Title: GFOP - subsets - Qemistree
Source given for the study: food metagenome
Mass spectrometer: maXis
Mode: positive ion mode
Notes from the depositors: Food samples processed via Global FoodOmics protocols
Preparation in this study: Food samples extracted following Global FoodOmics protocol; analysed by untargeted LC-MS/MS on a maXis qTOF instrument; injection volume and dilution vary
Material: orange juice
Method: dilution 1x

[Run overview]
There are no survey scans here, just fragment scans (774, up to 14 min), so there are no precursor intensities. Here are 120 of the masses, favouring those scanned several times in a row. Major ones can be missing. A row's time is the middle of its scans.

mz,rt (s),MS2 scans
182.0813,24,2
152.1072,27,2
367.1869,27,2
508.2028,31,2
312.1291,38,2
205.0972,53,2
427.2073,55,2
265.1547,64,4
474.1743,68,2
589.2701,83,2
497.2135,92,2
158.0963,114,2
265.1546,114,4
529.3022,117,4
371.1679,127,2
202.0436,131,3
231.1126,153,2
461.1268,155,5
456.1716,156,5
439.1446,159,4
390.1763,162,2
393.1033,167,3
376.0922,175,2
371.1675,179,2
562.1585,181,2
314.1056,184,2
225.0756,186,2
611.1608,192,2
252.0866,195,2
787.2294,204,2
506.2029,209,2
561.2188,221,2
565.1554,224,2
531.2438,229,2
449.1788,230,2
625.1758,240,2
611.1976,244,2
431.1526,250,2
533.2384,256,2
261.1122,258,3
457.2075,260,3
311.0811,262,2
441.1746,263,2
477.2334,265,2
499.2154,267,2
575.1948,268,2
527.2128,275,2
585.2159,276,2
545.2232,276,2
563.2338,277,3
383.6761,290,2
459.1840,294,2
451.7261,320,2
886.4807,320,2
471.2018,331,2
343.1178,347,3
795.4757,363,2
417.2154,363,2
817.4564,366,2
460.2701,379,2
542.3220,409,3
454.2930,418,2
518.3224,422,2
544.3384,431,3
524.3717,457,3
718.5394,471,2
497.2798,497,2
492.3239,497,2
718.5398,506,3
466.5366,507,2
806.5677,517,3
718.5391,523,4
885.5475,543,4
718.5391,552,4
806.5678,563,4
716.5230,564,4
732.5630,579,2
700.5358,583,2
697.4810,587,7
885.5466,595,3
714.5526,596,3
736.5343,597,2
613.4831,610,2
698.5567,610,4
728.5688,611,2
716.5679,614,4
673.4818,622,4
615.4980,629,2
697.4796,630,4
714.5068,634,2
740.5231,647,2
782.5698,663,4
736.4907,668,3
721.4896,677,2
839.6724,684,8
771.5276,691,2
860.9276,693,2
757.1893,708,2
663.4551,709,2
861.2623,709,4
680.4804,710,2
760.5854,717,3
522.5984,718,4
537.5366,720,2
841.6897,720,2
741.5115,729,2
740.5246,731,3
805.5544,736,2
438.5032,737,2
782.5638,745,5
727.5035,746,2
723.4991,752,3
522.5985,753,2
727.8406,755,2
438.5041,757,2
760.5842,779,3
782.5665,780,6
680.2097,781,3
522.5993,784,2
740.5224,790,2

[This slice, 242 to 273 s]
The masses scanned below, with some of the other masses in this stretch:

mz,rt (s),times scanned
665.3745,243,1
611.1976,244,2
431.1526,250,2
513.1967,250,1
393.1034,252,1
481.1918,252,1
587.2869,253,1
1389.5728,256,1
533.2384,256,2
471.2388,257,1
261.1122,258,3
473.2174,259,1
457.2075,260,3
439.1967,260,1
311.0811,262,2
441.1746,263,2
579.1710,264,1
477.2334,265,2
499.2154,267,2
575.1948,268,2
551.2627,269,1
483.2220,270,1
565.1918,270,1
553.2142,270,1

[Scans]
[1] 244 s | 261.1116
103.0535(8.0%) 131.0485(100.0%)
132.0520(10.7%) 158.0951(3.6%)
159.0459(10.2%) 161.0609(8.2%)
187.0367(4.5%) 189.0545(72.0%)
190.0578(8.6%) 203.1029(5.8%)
Likely formula C15H16O4 ([M+H]+, ion C15H17O4+). Likely class: Coumarins and derivatives.
Peak formulas, by exact mass:
189.0545 C11H9O3+ loss of C4H8O
131.0485 C9H7O+ loss of C6H10O3
103.0535 C8H7+ loss of C7H10O4
Chance of each structure:
Meranzin, COc1ccc2ccc(=O)oc2c1CC(O)C(C)(C)O as [M+H-H2O]+: 13%
Isomeranzin, COc1ccc2ccc(=O)oc2c1CC(=O)C(C)C as [M+H]+: 9%
Meranzin, COc1ccc2ccc(=O)oc2c1CC1OC1(C)C as [M+H]+: 8%
not listed: 70%

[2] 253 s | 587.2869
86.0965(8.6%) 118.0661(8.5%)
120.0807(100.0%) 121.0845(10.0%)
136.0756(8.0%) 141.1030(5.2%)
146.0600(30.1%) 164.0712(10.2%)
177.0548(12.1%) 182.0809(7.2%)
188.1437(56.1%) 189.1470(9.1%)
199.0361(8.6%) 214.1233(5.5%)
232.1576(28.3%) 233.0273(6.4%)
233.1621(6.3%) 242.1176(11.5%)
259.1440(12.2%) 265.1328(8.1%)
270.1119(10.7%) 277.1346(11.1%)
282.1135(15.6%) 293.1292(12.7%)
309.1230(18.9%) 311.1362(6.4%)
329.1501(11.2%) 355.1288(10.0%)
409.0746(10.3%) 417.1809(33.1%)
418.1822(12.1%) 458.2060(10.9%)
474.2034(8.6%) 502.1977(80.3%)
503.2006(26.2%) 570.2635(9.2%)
Likely formula C33H38N4O6 ([M+H]+, ion C33H39N4O6+). Likely class: Carboxylic acids and derivatives.
Peak formulas, by exact mass:
502.1977 C28H28N3O6+ loss of C5H11N
474.2034 C27H28N3O5+ loss of C6H11NO
458.2060 C27H28N3O4+ loss of C6H11NO2
417.1809 C25H25N2O4+ loss of C8H14N2O2
355.1288 C19H19N2O5+
329.1501 C18H21N2O4+
309.1230 C18H17N2O3+
293.1292 C18H17N2O2+
282.1135 C17H16NO3+
277.1346 C18H17N2O+
270.1119 C16H16NO3+
265.1328 C17H17N2O+
259.1440 C15H19N2O2+
242.1176 C15H16NO2+
232.1576 C14H20N2O+•
214.1233 C14H16NO+
188.1437 C13H18N+
182.0809 C9H12NO3+
177.0548 C10H9O3+
164.0712 C9H10NO2+
146.0600 C9H8NO+
141.1030 C7H13N2O+
136.0756 C8H10NO+
120.0807 C8H10N+
118.0661 C8H8N+
86.0965 C5H12N+

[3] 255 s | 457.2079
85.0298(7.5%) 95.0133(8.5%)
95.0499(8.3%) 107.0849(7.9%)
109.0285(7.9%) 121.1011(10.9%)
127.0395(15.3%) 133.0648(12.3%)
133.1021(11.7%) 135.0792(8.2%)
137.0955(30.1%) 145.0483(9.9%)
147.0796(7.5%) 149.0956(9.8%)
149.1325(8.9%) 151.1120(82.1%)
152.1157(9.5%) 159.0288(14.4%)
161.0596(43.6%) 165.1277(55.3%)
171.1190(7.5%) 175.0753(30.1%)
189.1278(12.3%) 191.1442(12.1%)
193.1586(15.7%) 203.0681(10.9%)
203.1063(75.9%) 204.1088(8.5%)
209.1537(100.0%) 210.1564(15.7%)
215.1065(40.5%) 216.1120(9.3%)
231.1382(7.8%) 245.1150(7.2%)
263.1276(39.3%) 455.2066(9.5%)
Likely formula C22H32O10 ([M+H]+, ion C22H33O10+).
Peak formulas, by exact mass:
263.1276 C15H19O4+ loss of C7H14O6
231.1382 C15H19O2+
215.1065 C14H15O2+
209.1537 C13H21O2+
203.1063 C13H15O2+
193.1586 C13H21O+
189.1278 C13H17O+
175.0753 C11H11O2+
165.1277 C11H17O+
161.0596 C10H9O2+
159.0288 C6H7O5+
151.1120 C10H15O+
149.1325 C11H17+
149.0956 C10H13O+
147.0796 C10H11O+
137.0955 C9H13O+
133.1021 C10H13+
133.0648 C9H9O+
127.0395 C6H7O3+
121.1011 C9H13+
109.0285 C6H5O2+
107.0849 C8H11+
95.0499 C6H7O+
95.0133 C5H3O2+
Chance of each structure for C22H32O10 [M+H]+:
CC1=CC(=O)CC(C)(C)C1C=CC(C)OC1OC(COC(=O)CC(=O)O)C(O)C(O)C1O (in silico): 17%
not listed: 83%

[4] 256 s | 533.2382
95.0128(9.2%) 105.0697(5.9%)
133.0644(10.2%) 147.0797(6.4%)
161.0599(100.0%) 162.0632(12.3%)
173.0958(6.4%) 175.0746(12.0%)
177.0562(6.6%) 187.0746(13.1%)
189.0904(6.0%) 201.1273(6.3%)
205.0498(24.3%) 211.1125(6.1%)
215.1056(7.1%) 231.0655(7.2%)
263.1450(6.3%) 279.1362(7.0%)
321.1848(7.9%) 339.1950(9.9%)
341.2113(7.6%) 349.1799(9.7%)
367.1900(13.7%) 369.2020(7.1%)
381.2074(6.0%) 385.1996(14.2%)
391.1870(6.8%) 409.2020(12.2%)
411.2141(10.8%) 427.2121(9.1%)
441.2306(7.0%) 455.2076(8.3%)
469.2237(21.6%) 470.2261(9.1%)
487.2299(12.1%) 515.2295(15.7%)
Likely formula C28H36O10 ([M+H]+, ion C28H37O10+).
Peak formulas, by exact mass:
515.2295 C28H35O9+ loss of H2O
469.2237 C27H33O7+ loss of CH2O2 + H2O
455.2076 C26H31O7+ loss of C2H6O3
427.2121 C25H31O6+ loss of C3H6O4
409.2020 C25H29O5+ loss of C3H8O5
385.1996 C23H29O5+ loss of C5H8O5
381.2074 C24H29O4+ loss of C4H8O6
367.1900 C23H27O4+ loss of C5H10O6
349.1799 C23H25O3+ loss of C5H12O7
341.2113 C22H29O3+ loss of C6H8O7
339.1950 C22H27O3+ loss of C6H10O7
321.1848 C22H25O2+
231.0655 C13H11O4+
211.1125 C15H15O+
205.0498 C11H9O4+
201.1273 C14H17O+
189.0904 C12H13O2+
187.0746 C12H11O2+
175.0746 C11H11O2+
173.0958 C12H13O+
161.0599 C10H9O2+
147.0797 C10H11O+
133.0644 C9H9O+
105.0697 C8H9+
95.0128 C5H3O2+
Chance of each structure for C28H36O10 [M+H]+:
Nomilinic acid, CC(=O)OC(CC(=O)O)C1(C)C(C(C)(C)O)CC(=O)C2(C)C1CCC1(C)C(c3ccoc3)OC(=O)C3OC312: 41%
CC(=O)OC1CC(=O)OCC12C(C(C)(C)O)CC(O)C1(C)C2CCC2(C)C(c3ccoc3)OC(=O)C3OC321: 3%
CC(=O)OC1CC2C(C)(C)OC(=O)CC(O)C2(C)C2C(O)CC3(C)C(c4ccoc4)OC(=O)C4OC43C12C: 3%
CC(=O)OC1CC(=O)OC(C)(C)C2C(O)C(O)C3(C)C(CCC4(C)C(c5ccoc5)OC(=O)C5OC543)C12C (in silico): 3%
CC(=O)OC(C)(C)C1C(=O)CC2(C)C(CCC3(C)C(c4ccoc4)OC(=O)C4OC432)C1(C)C(O)CC(=O)O: 3%
not listed: 47%

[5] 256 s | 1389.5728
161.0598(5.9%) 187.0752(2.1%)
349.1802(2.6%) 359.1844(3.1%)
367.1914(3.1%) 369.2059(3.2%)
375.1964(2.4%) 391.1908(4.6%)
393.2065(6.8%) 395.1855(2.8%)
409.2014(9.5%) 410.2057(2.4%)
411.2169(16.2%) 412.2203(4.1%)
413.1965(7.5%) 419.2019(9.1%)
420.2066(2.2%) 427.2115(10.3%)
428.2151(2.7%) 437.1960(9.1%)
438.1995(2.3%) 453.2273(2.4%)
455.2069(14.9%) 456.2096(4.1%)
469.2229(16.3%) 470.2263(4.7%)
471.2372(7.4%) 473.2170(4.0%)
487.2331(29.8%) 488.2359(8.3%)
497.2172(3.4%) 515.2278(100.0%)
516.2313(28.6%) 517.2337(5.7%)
Tentative composition C68H93O30+.
Peak formulas, by exact mass:
515.2278 C28H35O9+
487.2331 C27H35O8+
471.2372 C27H35O7+
469.2229 C27H33O7+
455.2069 C26H31O7+
437.1960 C26H29O6+
427.2115 C25H31O6+
419.2019 C30H27O2+
413.1965 C24H29O6+
411.2169 C25H31O5+
409.2014 C25H29O5+
393.2065 C25H29O4+
391.1908 C25H27O4+
161.0598 C10H9O2+
Chance of each structure for C34H46O15 [2M+H]+:
Nomilin glucoside, CC(=O)OC1CC(=O)OC(C)(C)C2CC(=O)C3(C)C(CCC(C)(C(OC4OC(CO)C(O)C(O)C4O)c4ccoc4)C34OC4C(=O)O)C12C: 16%
CC(=O)OC(CC(=O)O)C1(C)C(C(C)(C)OC2OC(CO)C(O)C(O)C2O)CC(=O)C2(C)C1CCC1(C)C(c3ccoc3)OC(=O)C3OC312: 5%
not listed: 79%

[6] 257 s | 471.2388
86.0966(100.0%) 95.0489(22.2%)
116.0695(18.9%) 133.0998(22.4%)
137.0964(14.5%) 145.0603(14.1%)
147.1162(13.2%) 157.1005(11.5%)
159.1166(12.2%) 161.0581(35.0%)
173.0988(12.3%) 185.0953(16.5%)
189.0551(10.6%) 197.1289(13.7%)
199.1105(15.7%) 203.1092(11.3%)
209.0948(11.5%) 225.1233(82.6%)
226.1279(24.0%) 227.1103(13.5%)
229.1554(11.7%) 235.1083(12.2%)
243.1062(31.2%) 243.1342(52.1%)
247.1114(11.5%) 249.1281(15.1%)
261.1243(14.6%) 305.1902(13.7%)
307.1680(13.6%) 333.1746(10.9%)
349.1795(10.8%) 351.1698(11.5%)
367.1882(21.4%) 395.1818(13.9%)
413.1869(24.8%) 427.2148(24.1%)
By mass alone: 159.1166 C12H15+, 147.1162 C11H15+, 145.0603 C5H9N2O3+, 137.0964 C9H13O+, 95.0489 C6H7O+, 86.0966 C5H12N+.

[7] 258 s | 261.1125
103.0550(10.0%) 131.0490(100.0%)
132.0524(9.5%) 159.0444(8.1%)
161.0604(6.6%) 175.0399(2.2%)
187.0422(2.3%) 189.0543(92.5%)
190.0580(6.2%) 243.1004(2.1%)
Likely formula C15H16O4 ([M+H]+, ion C15H17O4+). Likely class: Coumarins and derivatives.
Peak formulas, by exact mass:
189.0543 C11H9O3+ loss of C4H8O
161.0604 C10H9O2+ loss of C5H8O2
159.0444 C10H7O2+ loss of C5H10O2
131.0490 C9H7O+ loss of C6H10O3
103.0550 C8H7+ loss of C7H10O4
Chance of each structure:
Meranzin, COc1ccc2ccc(=O)oc2c1CC(O)C(C)(C)O as [M+H-H2O]+: 13%
Isomeranzin, COc1ccc2ccc(=O)oc2c1CC(=O)C(C)C as [M+H]+: 9%
Meranzin, COc1ccc2ccc(=O)oc2c1CC1OC1(C)C as [M+H]+: 8%
not listed: 70%

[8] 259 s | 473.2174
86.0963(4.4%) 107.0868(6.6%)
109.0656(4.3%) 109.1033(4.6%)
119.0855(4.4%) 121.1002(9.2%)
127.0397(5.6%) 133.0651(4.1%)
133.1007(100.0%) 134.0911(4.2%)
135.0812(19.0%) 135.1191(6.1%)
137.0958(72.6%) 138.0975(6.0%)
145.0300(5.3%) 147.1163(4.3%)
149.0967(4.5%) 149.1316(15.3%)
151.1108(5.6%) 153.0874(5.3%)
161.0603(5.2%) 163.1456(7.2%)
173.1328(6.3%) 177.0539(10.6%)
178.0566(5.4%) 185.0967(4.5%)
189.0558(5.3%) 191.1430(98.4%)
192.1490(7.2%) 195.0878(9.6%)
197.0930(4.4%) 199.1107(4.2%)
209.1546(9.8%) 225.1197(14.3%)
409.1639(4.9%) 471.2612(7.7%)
Tentative composition C26H33O8+.
Peak formulas, by exact mass:
409.1639 C24H25O6+
209.1546 C13H21O2+
191.1430 C13H19O+
185.0967 C13H13O+
177.0539 C10H9O3+
173.1328 C13H17+
161.0603 C10H9O2+
151.1108 C10H15O+
149.1316 C11H17+
149.0967 C10H13O+
147.1163 C11H15+
137.0958 C9H13O+
135.0812 C9H11O+
133.1007 C10H13+
133.0651 C9H9O+
127.0397 C6H7O3+
119.0855 C9H11+
109.0656 C7H9O+

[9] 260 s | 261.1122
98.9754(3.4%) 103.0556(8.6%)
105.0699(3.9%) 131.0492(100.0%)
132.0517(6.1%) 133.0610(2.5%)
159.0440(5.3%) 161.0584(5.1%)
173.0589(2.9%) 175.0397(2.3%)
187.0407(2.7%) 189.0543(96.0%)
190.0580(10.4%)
Likely formula C15H16O4 ([M+H]+, ion C15H17O4+). Likely class: Coumarins and derivatives.
Peak formulas, by exact mass:
189.0543 C11H9O3+ loss of C4H8O
159.0440 C10H7O2+ loss of C5H10O2
131.0492 C9H7O+ loss of C6H10O3
Chance of each structure:
Meranzin, COc1ccc2ccc(=O)oc2c1CC(O)C(C)(C)O as [M+H-H2O]+: 13%
Isomeranzin, COc1ccc2ccc(=O)oc2c1CC(=O)C(C)C as [M+H]+: 9%
Meranzin, COc1ccc2ccc(=O)oc2c1CC1OC1(C)C as [M+H]+: 8%
not listed: 70%

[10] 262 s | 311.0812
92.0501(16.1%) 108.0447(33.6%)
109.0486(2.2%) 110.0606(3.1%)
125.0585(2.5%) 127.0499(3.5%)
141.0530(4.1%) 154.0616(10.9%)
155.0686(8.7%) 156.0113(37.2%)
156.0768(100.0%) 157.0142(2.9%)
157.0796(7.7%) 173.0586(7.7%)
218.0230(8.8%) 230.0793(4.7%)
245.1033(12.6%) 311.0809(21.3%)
[M+H]+ of C12H14N4O4S, probably Sulfadimethoxine, COc1cc(NS(=O)(=O)c2ccc(N)cc2)nc(OC)n1. Likely class: Benzene and substituted derivatives.
Peak formulas, by exact mass:
311.0809 precursor
245.1033 C12H13N4O2+ loss of H2O2S
218.0230 C6H8N3O4S+ from *S(=O)(=O)Nc1cc(OC)nc(OC)n1
156.0768 C6H10N3O2+ from *Nc1cc(OC)nc(OC)n1
156.0113 C6H6NO2S+ from *S(=O)(=O)c1ccc(N)cc1
154.0616 C6H8N3O2+ from *Nc1cc(OC)nc(OC)n1
108.0447 C6H6NO+
92.0501 C6H6N+ from *c1ccc(N)cc1
Chance of each structure for C12H14N4O4S [M+H]+:
Sulfadimethoxine, COc1cc(NS(=O)(=O)c2ccc(N)cc2)nc(OC)n1: 79%
sulphamoprine, COc1cc(OC)nc(NS(=O)(=O)c2ccc(N)cc2)n1: 9%
Sulfadoxine, COc1ncnc(NS(=O)(=O)c2ccc(N)cc2)c1OC: 5%
not listed: 7%

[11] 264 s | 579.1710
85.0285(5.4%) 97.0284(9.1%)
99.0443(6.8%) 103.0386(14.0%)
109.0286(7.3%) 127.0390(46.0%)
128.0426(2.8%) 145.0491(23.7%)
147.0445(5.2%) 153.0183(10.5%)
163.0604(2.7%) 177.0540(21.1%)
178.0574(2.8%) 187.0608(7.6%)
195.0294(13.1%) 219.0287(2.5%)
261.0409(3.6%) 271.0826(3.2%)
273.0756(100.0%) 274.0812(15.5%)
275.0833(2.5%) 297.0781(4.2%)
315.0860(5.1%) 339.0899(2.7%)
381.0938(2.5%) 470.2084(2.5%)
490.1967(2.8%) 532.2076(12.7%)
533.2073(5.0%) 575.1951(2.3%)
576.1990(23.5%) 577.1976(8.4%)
Likely formula C27H30O14 ([M+H]+, ion C27H31O14+). Likely class: Flavonoids.
Peak formulas, by exact mass:
315.0860 C17H15O6+
273.0756 C15H13O5+
195.0294 C9H7O5+
187.0608 C8H11O5+
177.0540 C10H9O3+
153.0183 C7H5O4+
147.0445 C9H7O2+
145.0491 C6H9O4+
127.0390 C6H7O3+
109.0286 C6H5O2+
103.0386 C4H7O3+
99.0443 C5H7O2+
97.0284 C5H5O2+
85.0285 C4H5O2+
Chance of each structure for C27H30O14 [M+H]+:
CC(O)(CC(=O)O)CC(=O)OCC1OC(Oc2cc(O)c3c(c2)OC(c2ccc(O)cc2)CC3=O)C(O)C(O)C1O (in silico): 20%
not listed: 80%

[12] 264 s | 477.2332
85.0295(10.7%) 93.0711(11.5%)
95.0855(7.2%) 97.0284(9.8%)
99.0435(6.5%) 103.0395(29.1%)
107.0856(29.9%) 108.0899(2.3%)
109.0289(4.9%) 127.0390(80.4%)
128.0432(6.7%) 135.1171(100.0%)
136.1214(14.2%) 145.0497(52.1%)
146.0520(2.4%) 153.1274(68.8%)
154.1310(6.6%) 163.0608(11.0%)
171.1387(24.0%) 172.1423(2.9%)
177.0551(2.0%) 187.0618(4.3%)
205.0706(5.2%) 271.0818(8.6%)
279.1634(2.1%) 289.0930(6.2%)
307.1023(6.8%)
Likely formula C22H36O11 ([M+H]+, ion C22H37O11+). Likely class: Saccharolipids.
Peak formulas, by exact mass:
307.1023 C12H19O9+ loss of C10H18O2
289.0930 C12H17O8+ loss of C10H20O3
271.0818 C12H15O7+
205.0706 C8H13O6+
171.1387 C10H19O2+
163.0608 C6H11O5+
153.1274 C10H17O+
145.0497 C6H9O4+
135.1171 C10H15+
127.0390 C6H7O3+
109.0289 C6H5O2+
107.0856 C8H11+
103.0395 C4H7O3+
99.0435 C5H7O2+
97.0284 C5H5O2+
95.0855 C7H11+

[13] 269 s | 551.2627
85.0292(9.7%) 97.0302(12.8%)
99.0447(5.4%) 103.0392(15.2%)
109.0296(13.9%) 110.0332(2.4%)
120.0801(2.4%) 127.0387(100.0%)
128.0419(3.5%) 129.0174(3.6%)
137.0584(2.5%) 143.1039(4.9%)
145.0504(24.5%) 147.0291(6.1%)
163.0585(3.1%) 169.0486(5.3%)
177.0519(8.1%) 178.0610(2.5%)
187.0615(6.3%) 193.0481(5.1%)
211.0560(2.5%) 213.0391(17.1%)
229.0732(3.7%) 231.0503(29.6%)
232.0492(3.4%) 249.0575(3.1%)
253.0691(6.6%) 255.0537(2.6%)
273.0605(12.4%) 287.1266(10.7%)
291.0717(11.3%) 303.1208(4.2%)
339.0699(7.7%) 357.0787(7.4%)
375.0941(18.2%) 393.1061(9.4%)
Tentative composition C30H40NaO8+.
Peak formulas, by exact mass:
303.1208 C15H20NaO5+
287.1266 C15H20NaO4+
273.0605 C11H13O8+
253.0691 C10H14NaO6+
231.0503 C9H11O7+
213.0391 C9H9O6+
193.0481 C8H10NaO4+
177.0519 C8H10NaO3+
169.0486 C8H9O4+
147.0291 C5H7O5+
145.0504 C6H9O4+
127.0387 C6H7O3+
103.0392 C4H7O3+
99.0447 C5H7O2+
85.0292 C4H5O2+

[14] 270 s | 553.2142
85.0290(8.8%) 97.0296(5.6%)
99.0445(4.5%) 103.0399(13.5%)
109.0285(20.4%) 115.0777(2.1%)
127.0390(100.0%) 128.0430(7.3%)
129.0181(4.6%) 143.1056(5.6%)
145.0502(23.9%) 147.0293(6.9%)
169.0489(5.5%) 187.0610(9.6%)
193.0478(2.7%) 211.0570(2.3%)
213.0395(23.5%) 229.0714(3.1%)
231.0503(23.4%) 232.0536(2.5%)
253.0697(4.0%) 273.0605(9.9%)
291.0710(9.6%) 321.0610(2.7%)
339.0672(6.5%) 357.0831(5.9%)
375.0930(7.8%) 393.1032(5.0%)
Likely formula C23H36O15 ([M+H]+, ion C23H37O15+).
Peak formulas, by exact mass:
393.1032 C15H21O12+ loss of C8H16O3
375.0930 C15H19O11+ loss of C8H18O4
291.0710 C11H15O9+
273.0605 C11H13O8+
253.0697 C12H13O6+
231.0503 C9H11O7+
213.0395 C9H9O6+
187.0610 C8H11O5+
169.0489 C8H9O4+
147.0293 C5H7O5+
145.0502 C6H9O4+
129.0181 C5H5O4+
127.0390 C6H7O3+
109.0285 C6H5O2+
103.0399 C4H7O3+
99.0445 C5H7O2+
85.0290 C4H5O2+

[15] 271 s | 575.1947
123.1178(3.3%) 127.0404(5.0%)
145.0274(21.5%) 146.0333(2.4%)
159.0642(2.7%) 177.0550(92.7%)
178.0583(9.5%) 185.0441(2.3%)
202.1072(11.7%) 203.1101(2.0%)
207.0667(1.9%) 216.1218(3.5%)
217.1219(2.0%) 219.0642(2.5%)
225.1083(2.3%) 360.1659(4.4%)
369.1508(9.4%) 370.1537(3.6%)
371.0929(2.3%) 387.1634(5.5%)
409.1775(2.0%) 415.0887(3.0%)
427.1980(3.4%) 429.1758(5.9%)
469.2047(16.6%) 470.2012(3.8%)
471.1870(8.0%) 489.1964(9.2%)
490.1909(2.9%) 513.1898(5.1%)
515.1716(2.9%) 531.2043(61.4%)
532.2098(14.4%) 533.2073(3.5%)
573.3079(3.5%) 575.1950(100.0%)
Comes out with scan 14, and the two masses fit one molecule, C23H36O15, as [M+H]+ there and [M+Na]+ here. That would make the ion C23H36NaO15+.
Peak formulas, by exact mass:
575.1950 precursor
531.2043 C22H36NaO13+ loss of CO2
471.1870 C22H31O11+
469.2047 C21H34NaO10+ loss of C2H2O5
429.1758 C20H29O10+ loss of C3H7NaO5
369.1508 C16H26NaO8+
177.0550 C10H9O3+

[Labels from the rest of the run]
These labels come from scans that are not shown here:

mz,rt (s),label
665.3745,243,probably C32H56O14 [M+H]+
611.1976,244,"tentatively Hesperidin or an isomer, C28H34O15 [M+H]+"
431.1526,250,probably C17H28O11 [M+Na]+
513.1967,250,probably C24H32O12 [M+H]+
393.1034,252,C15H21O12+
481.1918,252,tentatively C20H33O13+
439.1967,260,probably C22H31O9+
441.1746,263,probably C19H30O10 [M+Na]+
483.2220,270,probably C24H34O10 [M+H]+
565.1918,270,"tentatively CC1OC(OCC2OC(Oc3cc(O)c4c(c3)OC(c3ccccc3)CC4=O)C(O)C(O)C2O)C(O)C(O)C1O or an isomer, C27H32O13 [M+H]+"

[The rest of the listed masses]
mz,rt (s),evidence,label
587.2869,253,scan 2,probably C33H38N4O6 [M+H]+
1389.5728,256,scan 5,tentatively C68H93O30+
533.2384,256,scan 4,probably C28H36O10 [M+H]+
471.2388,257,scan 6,unlabelled
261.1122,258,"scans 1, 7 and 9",probably C15H16O4 [M+H]+
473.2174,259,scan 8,tentatively C26H33O8+
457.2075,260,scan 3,probably C22H32O10 [M+H]+
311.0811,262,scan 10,"likely Sulfadimethoxine, C12H14N4O4S [M+H]+, often an added standard"
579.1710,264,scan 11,probably C27H30O14 [M+H]+
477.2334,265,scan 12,probably C22H36O11 [M+H]+
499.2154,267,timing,probably [M+Na]+ of the molecule that gives 477.2334 (C22H36O11)
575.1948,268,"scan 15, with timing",probably [M+Na]+ of the molecule that gives 553.2142 (C23H36O15)
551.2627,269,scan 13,tentatively C30H40NaO8+
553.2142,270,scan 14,probably C23H36O15 [M+H]+

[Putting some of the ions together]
- At 265 s, 2 masses probably come from one molecule, C22H36O11: 477.2334 [M+H]+ and 499.2154 [M+Na]+.
- At 270 s, 2 masses probably come from one molecule, C23H36O15: 553.2142 [M+H]+ and 575.1948 [M+Na]+.